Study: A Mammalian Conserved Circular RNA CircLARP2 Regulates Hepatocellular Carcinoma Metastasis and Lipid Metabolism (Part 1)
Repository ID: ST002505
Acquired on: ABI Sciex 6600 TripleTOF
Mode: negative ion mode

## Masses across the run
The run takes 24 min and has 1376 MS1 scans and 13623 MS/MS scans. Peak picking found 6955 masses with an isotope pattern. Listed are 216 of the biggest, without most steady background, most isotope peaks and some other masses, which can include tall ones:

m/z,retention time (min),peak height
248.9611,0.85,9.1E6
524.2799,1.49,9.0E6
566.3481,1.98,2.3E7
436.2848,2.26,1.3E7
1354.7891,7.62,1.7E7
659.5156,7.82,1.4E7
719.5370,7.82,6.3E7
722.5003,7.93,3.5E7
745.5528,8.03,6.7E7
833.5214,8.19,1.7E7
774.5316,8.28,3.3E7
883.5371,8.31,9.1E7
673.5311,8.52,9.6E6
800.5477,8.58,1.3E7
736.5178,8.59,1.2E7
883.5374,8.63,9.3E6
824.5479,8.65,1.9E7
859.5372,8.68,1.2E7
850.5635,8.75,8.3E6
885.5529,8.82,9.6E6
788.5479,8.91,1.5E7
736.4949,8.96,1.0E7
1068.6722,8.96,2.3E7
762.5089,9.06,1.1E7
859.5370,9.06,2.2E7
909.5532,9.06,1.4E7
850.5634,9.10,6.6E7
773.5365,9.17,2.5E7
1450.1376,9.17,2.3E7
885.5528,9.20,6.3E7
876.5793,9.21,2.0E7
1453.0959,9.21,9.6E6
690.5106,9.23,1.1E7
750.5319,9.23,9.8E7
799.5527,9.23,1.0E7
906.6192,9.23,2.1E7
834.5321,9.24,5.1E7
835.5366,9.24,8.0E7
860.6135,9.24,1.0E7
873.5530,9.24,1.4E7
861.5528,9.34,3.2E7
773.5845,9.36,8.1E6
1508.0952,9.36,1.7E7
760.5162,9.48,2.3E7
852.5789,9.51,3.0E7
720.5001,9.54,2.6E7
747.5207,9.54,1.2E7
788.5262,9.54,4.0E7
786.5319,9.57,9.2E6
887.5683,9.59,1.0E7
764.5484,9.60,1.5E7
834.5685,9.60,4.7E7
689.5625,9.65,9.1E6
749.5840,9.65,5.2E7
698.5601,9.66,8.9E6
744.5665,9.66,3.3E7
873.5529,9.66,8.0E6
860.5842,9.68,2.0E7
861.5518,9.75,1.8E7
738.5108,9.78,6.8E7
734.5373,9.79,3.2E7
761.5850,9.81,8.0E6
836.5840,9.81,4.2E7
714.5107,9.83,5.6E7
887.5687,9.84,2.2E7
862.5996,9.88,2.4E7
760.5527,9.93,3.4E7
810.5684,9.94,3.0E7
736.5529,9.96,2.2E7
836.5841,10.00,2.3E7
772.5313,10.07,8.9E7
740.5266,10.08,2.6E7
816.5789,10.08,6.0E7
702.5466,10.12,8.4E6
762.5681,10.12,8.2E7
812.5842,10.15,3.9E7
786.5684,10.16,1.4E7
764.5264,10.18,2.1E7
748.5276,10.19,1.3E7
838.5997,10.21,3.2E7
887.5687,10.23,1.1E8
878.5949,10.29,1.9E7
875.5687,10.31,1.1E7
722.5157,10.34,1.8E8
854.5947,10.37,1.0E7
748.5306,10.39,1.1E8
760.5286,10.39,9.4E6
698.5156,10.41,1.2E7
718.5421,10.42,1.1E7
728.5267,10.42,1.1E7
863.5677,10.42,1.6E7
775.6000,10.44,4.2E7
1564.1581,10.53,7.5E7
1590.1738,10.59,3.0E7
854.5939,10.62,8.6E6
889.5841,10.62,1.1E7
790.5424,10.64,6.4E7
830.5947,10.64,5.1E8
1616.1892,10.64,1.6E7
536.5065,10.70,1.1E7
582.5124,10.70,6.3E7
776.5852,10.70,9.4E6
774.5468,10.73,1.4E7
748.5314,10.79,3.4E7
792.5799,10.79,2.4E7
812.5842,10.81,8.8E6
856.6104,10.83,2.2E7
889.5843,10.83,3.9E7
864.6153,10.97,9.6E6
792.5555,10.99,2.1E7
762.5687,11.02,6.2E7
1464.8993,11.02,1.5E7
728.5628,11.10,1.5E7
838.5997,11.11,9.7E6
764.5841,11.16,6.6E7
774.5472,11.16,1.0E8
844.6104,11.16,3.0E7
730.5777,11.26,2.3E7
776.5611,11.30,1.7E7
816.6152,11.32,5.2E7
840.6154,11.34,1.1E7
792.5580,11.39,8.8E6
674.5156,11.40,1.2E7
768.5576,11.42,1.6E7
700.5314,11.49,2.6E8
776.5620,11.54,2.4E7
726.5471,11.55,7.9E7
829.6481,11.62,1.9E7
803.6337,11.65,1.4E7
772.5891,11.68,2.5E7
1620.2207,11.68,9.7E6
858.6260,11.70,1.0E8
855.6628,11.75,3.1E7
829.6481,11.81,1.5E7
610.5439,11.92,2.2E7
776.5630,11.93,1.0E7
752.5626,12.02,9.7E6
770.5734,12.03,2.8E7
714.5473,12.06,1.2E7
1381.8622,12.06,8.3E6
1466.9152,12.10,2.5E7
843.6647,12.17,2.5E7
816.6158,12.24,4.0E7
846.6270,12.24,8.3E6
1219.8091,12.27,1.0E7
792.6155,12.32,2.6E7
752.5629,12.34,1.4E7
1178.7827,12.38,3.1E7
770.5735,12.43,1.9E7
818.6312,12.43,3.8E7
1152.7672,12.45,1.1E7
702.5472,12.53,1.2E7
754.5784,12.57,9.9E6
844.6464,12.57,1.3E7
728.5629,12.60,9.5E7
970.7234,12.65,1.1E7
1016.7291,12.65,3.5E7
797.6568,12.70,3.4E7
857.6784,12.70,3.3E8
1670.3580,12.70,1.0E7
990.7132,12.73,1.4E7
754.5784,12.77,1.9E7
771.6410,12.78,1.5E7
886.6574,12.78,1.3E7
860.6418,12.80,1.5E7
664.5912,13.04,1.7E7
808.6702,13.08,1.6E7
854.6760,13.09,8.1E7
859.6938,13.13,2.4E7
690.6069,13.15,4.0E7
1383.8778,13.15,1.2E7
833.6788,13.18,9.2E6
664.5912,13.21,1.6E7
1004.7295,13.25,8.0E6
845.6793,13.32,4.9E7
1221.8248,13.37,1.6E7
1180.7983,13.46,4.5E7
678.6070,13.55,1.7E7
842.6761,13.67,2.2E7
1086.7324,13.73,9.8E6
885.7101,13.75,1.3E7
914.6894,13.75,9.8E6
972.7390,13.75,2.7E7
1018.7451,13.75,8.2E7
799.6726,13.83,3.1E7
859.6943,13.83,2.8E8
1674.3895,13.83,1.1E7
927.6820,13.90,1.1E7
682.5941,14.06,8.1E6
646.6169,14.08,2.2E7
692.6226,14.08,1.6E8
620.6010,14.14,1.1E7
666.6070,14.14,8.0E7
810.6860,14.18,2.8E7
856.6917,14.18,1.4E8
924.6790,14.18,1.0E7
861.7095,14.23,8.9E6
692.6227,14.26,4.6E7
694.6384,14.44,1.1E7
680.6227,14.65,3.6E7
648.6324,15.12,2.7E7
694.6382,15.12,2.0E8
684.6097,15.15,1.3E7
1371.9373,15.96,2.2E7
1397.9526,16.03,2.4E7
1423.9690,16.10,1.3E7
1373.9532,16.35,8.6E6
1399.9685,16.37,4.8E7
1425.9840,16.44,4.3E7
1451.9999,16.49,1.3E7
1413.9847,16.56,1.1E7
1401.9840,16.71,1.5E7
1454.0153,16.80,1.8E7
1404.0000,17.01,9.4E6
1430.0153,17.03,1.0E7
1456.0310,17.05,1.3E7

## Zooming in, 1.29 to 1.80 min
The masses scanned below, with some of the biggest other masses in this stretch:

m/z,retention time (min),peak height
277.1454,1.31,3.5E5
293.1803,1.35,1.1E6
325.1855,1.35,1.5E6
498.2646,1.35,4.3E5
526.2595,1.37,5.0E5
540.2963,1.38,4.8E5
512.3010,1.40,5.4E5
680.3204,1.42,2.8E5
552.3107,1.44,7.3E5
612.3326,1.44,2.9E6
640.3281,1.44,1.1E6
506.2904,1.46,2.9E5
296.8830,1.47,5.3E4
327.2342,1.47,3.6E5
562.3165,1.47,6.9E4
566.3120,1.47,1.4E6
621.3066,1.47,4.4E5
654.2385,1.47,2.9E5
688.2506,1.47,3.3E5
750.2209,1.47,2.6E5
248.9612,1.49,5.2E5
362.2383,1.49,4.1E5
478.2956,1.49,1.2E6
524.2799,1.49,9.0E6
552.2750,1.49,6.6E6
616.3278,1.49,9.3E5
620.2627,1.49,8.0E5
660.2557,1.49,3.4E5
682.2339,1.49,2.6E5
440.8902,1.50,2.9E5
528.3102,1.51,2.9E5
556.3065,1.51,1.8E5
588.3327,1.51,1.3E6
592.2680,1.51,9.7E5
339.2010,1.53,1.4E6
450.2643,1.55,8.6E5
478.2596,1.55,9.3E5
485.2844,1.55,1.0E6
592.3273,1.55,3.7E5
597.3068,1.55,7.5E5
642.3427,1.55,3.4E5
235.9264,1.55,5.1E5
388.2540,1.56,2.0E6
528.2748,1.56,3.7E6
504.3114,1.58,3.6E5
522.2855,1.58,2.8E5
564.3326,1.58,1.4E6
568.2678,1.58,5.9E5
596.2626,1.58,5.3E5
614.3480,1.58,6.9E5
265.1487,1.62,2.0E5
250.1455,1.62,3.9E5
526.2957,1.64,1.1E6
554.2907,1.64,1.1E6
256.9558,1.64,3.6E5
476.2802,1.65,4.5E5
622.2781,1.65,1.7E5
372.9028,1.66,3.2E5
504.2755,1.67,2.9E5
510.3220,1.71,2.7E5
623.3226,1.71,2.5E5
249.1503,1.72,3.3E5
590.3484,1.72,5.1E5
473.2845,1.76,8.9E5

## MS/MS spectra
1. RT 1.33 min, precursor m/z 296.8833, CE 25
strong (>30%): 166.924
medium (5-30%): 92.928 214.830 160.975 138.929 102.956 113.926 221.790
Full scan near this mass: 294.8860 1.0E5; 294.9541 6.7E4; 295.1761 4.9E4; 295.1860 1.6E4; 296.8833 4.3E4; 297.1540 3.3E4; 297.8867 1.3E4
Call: Likely inorganic or metal-containing ion.

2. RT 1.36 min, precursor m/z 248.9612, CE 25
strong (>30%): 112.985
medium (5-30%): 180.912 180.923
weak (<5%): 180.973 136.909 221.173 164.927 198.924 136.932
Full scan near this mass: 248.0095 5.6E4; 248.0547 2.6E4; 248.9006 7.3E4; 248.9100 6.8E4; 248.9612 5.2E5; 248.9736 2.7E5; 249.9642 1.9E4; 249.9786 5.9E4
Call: Ion formula probably C10H2O6P-. May be an in-source fragment. Some main peaks are unassigned, so the spectrum may be mixed.

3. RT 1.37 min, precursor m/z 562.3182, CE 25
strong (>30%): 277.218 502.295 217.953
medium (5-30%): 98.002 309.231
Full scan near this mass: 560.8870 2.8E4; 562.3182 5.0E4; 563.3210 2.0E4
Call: Fragments are those of a lysophosphatidylcholine. Mass fits LPC 18:3, C26H48NO7P, as [M+HCOO]-.
Assigned peaks: 277.218: C18H29O2-; 502.295: C25H45NO7P- loss of C2H4O2

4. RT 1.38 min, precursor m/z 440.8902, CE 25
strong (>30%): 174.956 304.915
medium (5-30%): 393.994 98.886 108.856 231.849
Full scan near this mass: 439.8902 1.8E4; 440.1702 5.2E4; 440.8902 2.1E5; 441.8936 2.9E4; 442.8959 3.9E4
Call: Likely inorganic or metal-containing ion.

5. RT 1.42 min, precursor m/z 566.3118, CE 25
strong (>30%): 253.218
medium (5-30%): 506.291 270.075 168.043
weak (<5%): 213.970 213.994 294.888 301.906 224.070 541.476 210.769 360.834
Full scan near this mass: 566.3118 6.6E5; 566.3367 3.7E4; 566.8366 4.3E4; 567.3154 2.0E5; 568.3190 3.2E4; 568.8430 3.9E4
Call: Likely formula C25H48NO8P ([M+HCOO]-, ion C26H49NO10P-). Class: Glycerophospholipids.
Assigned peaks: 253.218: C16H29O2-; 270.075: C8H17NO7P-; 506.291: C24H45NO8P- loss of C2H4O2
Possible structures for C25H48NO8P [M+HCOO]- (probability): CCCCCCC=CCCCCCCCC(=O)OCC(COP(=O)([O-])OCC[N+](C)(C)C)OC=O (in silico): 0.05; CCCCCCC=CCCCCCCCC(=O)OC(COC=O)COP(=O)([O-])OCC[N+](C)(C)C (in silico): 0.05; other: 0.90

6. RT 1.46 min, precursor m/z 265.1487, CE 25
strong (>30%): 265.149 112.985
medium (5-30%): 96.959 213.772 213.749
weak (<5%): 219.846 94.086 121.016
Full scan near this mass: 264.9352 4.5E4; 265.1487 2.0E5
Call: Ion formula probably C12H25O4S-.

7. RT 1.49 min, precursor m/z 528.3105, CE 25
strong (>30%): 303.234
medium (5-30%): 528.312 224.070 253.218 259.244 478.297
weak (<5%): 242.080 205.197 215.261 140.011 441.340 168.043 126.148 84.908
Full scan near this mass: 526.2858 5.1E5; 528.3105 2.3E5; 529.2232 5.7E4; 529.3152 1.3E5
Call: Likely formula C27H48NO7P ([M-H]-, ion C27H47NO7P-). Class: Glycerophospholipids.
Assigned peaks: 224.070: C7H15NO5P-; 253.218: C16H29O2-; 259.244: C19H31-; 303.234: C20H31O2-; 478.297: C23H45NO7P- loss of C4H2; 528.312: C27H47NO7P- precursor

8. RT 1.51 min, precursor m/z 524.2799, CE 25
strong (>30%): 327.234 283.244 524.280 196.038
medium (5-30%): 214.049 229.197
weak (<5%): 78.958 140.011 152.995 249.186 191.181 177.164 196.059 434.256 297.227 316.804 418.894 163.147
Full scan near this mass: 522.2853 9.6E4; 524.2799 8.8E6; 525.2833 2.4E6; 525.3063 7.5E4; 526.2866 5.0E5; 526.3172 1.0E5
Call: Level 3: LPE 22:6 | C27H44NO7P | [M-H]-.
Assigned peaks: 196.038: C5H11NO5P-; 214.049: C5H13NO6P-; 229.197: C17H25-; 283.244: C21H31-; 327.234: C22H31O2-; 524.280: C27H43NO7P- precursor

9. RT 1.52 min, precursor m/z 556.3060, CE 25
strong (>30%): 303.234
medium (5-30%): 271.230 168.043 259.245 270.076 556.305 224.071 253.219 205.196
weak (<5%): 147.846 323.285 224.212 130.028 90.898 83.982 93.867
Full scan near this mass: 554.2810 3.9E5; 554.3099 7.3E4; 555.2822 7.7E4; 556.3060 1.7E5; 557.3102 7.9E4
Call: Ion formula probably C28H47NO8P-.
Assigned peaks: 168.043: C4H11NO4P-; 205.196: C15H25-; 253.219: C16H29O2-; 270.076: C8H17NO7P-; 303.234: C20H31O2-; 556.305: C28H47NO8P- precursor

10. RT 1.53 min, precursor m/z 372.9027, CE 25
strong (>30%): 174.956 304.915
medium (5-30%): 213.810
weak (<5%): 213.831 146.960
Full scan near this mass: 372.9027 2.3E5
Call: Likely inorganic or metal-containing ion.

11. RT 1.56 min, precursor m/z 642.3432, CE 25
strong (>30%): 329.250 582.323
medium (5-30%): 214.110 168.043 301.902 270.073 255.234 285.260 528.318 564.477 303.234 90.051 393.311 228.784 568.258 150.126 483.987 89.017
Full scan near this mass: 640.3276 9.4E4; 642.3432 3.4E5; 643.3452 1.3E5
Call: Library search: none. No formula scored well. Precursor loses C2H4O2 to 582.323.

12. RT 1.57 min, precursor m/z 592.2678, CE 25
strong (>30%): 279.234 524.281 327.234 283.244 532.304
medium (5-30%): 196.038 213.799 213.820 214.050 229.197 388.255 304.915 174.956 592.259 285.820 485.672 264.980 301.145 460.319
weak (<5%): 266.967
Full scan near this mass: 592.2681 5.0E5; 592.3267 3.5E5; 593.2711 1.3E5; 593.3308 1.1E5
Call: Appears at about the same time as scan 8, and together they fit one molecule, C27H44NO7P, as [M-H]- there and [M-H+HCOONa]- here. Tentatively the lipid LPE 22:6 (C27H44NO7P, [M-H+HCOONa]-). This ion alone may not settle the call.
Assigned peaks: 229.197: C17H25-; 279.234: C18H31O2-; 283.244: C21H31-; 301.145: C18H21O4-; 327.234: C22H31O2-; 524.281: C27H43NO7P- loss of CHNaO2

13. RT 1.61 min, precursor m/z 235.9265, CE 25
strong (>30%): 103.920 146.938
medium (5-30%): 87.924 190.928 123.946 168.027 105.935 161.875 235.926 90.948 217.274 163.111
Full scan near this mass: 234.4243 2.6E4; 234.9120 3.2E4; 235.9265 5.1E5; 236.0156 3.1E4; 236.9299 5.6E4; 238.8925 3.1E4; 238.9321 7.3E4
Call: Likely inorganic or metal-containing ion.

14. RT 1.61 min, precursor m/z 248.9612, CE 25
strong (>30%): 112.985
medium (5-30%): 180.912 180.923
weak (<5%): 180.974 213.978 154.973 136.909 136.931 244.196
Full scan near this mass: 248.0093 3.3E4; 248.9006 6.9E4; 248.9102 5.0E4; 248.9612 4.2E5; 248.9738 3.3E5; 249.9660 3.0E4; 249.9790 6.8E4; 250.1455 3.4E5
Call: The ion is C10H2O6P-. May be an in-source fragment. The spectrum may be mixed.

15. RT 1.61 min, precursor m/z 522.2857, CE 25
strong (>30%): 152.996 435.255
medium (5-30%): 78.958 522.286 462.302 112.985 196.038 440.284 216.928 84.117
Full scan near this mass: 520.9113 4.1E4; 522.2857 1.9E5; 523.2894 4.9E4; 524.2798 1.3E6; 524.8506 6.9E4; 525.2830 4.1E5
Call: The ion is C24H45NO9P-. Class: Glycerophospholipids.
Assigned peaks: 152.996: C3H6O5P-; 196.038: C5H11NO5P-; 522.286: C24H45NO9P- precursor

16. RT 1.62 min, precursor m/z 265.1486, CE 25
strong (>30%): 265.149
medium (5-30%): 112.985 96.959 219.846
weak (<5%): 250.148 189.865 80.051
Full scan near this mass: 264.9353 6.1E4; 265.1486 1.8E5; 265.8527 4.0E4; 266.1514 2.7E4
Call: Ion formula probably C12H25O4S-.

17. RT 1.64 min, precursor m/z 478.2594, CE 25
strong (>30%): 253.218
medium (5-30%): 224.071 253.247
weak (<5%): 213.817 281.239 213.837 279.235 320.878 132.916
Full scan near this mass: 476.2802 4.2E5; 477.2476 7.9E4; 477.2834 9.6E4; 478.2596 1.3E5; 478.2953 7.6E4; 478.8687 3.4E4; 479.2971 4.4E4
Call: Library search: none. Formula candidates: C22H41NO8P- 0.59. The first would be C22H42NO8P as [M-H]-. If C22H41NO8P-: assigned ions: 253.218 C16H29O2-, 224.071 C7H15NO5P-.

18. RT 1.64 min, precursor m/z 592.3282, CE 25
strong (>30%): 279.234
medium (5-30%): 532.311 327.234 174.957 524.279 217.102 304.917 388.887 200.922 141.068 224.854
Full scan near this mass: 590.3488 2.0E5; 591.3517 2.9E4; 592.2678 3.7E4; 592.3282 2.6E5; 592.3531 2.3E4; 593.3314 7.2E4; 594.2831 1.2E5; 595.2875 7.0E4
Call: Likely the lipid PE 22:2 (C27H50NO8P, [M+HCOO]-).
Assigned peaks: 217.102: C17H13-; 279.234: C18H31O2-; 524.279: C27H43NO7P-

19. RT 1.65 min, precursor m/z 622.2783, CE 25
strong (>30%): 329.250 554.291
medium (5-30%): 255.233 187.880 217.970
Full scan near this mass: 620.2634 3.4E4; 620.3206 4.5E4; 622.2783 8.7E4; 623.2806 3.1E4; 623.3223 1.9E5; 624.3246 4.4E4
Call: Ion formula probably C29H46NNaO10P-.
Assigned peaks: 255.233: C16H31O2-; 329.250: C22H33O2-; 554.291: C28H45NO8P- loss of CHNaO2

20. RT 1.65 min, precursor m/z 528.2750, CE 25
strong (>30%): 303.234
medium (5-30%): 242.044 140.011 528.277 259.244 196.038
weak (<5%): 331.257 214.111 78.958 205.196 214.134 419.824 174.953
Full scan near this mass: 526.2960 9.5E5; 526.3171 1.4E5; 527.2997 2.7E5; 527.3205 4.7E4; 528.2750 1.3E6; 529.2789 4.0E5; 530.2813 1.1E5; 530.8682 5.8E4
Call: Likely formula C26H44NO8P ([M-H]-, ion C26H43NO8P-). Class: Glycerophospholipids.
Assigned peaks: 140.011: C2H7NO4P-; 196.038: C5H11NO5P-; 242.044: C6H13NO7P-; 259.244: C19H31-; 303.234: C20H31O2-; 528.277: C26H43NO8P- precursor
Possible structures for C26H44NO8P [M-H]- (probability): CCCCCC=CCC=CCC=CCC=CCCCC(=O)OC(COC=O)COP(=O)(O)OCCN (in silico): 0.12; CCCCCC=CCC=CCC=CCC=CCCCC(=O)OCC(COP(=O)(O)OCCN)OC=O (in silico): 0.06; other: 0.82

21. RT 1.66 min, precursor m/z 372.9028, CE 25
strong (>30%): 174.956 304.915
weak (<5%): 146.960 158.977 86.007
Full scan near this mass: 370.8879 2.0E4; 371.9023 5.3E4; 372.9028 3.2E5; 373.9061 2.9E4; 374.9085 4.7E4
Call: Likely inorganic or metal-containing ion.

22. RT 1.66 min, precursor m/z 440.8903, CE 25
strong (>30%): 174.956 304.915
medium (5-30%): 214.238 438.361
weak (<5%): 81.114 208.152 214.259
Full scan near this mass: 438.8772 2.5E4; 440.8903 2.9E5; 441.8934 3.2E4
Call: Likely inorganic or metal-containing ion.

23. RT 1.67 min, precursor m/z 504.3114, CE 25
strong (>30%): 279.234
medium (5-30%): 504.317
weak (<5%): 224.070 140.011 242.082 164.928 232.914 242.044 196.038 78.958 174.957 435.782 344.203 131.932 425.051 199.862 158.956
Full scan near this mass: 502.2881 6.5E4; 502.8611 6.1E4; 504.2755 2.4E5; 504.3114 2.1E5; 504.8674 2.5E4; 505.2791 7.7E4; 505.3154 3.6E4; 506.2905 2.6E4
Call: Ion formula probably C25H47NO7P-. Class: Glycerophospholipids. The spectrum may be mixed.
Assigned peaks: 224.070: C7H15NO5P-; 279.234: C18H31O2-; 504.317: C25H47NO7P- precursor

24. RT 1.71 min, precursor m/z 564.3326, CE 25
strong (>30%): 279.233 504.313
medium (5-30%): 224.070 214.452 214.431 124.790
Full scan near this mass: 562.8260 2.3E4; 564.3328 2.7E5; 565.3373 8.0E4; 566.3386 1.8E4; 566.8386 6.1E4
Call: Likely formula C26H50NO7P ([M+HCOO]-, ion C27H51NO9P-). Class: Glycerophospholipids.
Assigned peaks: 224.070: C7H15NO5P-; 279.233: C18H31O2-

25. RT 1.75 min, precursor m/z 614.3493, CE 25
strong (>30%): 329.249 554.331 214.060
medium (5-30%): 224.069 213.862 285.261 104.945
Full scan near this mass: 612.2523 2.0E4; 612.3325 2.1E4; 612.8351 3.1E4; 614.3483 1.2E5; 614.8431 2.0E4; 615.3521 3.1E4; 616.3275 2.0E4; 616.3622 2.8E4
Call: Ion formula probably C31H53NO9P-. This scan alone may not settle the call.

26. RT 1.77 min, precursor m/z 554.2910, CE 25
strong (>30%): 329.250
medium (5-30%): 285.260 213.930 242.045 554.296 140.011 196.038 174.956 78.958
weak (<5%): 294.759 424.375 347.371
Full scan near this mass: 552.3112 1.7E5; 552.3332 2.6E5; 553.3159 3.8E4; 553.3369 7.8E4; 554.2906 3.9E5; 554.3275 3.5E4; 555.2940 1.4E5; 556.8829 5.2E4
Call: Ion formula probably C28H45NO8P-.
Assigned peaks: 196.038: C5H11NO5P-; 242.045: C6H13NO7P-; 285.260: C21H33-; 329.250: C22H33O2-; 554.296: C28H45NO8P- precursor

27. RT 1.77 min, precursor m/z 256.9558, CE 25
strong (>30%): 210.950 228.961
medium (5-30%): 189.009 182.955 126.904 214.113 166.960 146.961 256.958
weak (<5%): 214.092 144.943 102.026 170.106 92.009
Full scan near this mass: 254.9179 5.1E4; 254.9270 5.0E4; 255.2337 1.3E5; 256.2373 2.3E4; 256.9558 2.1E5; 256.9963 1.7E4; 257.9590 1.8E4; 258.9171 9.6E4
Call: Likely inorganic or metal-containing ion.

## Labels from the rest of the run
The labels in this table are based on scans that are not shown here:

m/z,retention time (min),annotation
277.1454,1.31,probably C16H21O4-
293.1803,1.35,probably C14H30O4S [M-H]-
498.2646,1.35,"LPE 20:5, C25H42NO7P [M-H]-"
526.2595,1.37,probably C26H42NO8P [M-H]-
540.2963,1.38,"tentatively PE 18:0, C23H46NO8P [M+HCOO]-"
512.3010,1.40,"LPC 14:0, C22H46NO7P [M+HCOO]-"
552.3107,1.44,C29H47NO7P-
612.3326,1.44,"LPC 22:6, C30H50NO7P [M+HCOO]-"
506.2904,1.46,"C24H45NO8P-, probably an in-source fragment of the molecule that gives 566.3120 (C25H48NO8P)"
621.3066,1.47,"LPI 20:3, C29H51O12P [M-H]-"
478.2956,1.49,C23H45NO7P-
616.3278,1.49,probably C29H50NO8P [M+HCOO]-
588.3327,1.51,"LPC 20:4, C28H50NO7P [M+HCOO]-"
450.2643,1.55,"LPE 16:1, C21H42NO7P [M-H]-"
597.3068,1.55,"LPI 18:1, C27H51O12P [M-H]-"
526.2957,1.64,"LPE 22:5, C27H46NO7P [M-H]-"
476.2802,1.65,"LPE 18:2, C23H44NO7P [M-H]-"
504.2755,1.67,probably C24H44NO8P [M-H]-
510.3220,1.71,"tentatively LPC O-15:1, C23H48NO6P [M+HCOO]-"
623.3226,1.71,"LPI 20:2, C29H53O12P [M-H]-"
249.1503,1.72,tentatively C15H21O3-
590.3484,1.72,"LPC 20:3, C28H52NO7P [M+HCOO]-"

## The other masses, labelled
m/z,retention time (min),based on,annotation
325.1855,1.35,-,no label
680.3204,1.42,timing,probably [M+HCOO+HCOONa]- of the molecule that gives 612.3326 (LPC 22:6)
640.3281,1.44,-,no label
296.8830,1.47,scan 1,probably an inorganic or metal-containing ion
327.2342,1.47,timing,probably an in-source fragment of the molecule that gives 524.2799 (LPE 22:6)
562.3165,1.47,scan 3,"LPC 18:3, C26H48NO7P [M+HCOO]-"
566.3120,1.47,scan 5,probably C25H48NO8P [M+HCOO]-
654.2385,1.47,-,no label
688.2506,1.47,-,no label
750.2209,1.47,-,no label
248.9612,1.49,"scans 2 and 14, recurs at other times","tentatively C10H2O6P- (the spectrum may be mixed) (perhaps background, or a peak's tail)"
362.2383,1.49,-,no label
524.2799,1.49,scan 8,"LPE 22:6, C27H44NO7P [M-H]-"
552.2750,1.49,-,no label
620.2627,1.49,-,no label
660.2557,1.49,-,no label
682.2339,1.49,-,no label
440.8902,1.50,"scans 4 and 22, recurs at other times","probably an inorganic or metal-containing ion (perhaps background, or a peak's tail)"
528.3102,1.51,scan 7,probably C27H48NO7P [M-H]-
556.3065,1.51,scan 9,tentatively C28H47NO8P-
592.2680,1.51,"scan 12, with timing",probably [M-H+HCOONa]- of the molecule that gives 524.2799 (LPE 22:6)
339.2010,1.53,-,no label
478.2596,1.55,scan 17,no label
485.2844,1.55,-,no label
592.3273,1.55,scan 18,"likely PE 22:2, C27H50NO8P [M+HCOO]-"
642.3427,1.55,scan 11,no label
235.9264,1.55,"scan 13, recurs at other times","probably an inorganic or metal-containing ion (perhaps background, or a peak's tail)"
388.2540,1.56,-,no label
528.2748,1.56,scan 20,probably C26H44NO8P [M-H]-
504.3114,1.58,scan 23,tentatively C25H47NO7P- (the spectrum may be mixed)
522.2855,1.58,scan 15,C24H45NO9P-
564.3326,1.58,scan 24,probably C26H50NO7P [M+HCOO]-
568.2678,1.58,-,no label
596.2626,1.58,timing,probably [M-H+HCOONa]- of the molecule that gives 528.2748 (C26H44NO8P)
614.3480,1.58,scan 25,tentatively C31H53NO9P-
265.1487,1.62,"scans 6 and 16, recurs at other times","tentatively C12H25O4S- (perhaps background, or a peak's tail)"
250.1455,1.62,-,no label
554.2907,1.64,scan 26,tentatively C28H45NO8P-
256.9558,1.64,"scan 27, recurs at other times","probably an inorganic or metal-containing ion (perhaps background, or a peak's tail)"
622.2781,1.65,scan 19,tentatively C29H46NNaO10P-
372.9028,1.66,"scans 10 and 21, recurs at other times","probably an inorganic or metal-containing ion (perhaps background, or a peak's tail)"
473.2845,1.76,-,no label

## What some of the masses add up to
- At 1.44 min, 2 masses probably come from one molecule, LPC 22:6 (C30H50NO7P): 612.3326 [M+HCOO]- and 680.3204 [M+HCOO+HCOONa]-.
- At 1.47 min, 2 masses probably come from one molecule, C25H48NO8P: 566.3120 [M+HCOO]- and 506.2904 fragment.
- At 1.49 min, 3 masses probably come from one molecule, LPE 22:6 (C27H44NO7P): 524.2799 [M-H]-, 592.2680 [M-H+HCOONa]- and 327.2342 fragment.
- At 1.56 min, 2 masses probably come from one molecule, C26H44NO8P: 528.2748 [M-H]- and 596.2626 [M-H+HCOONa]-.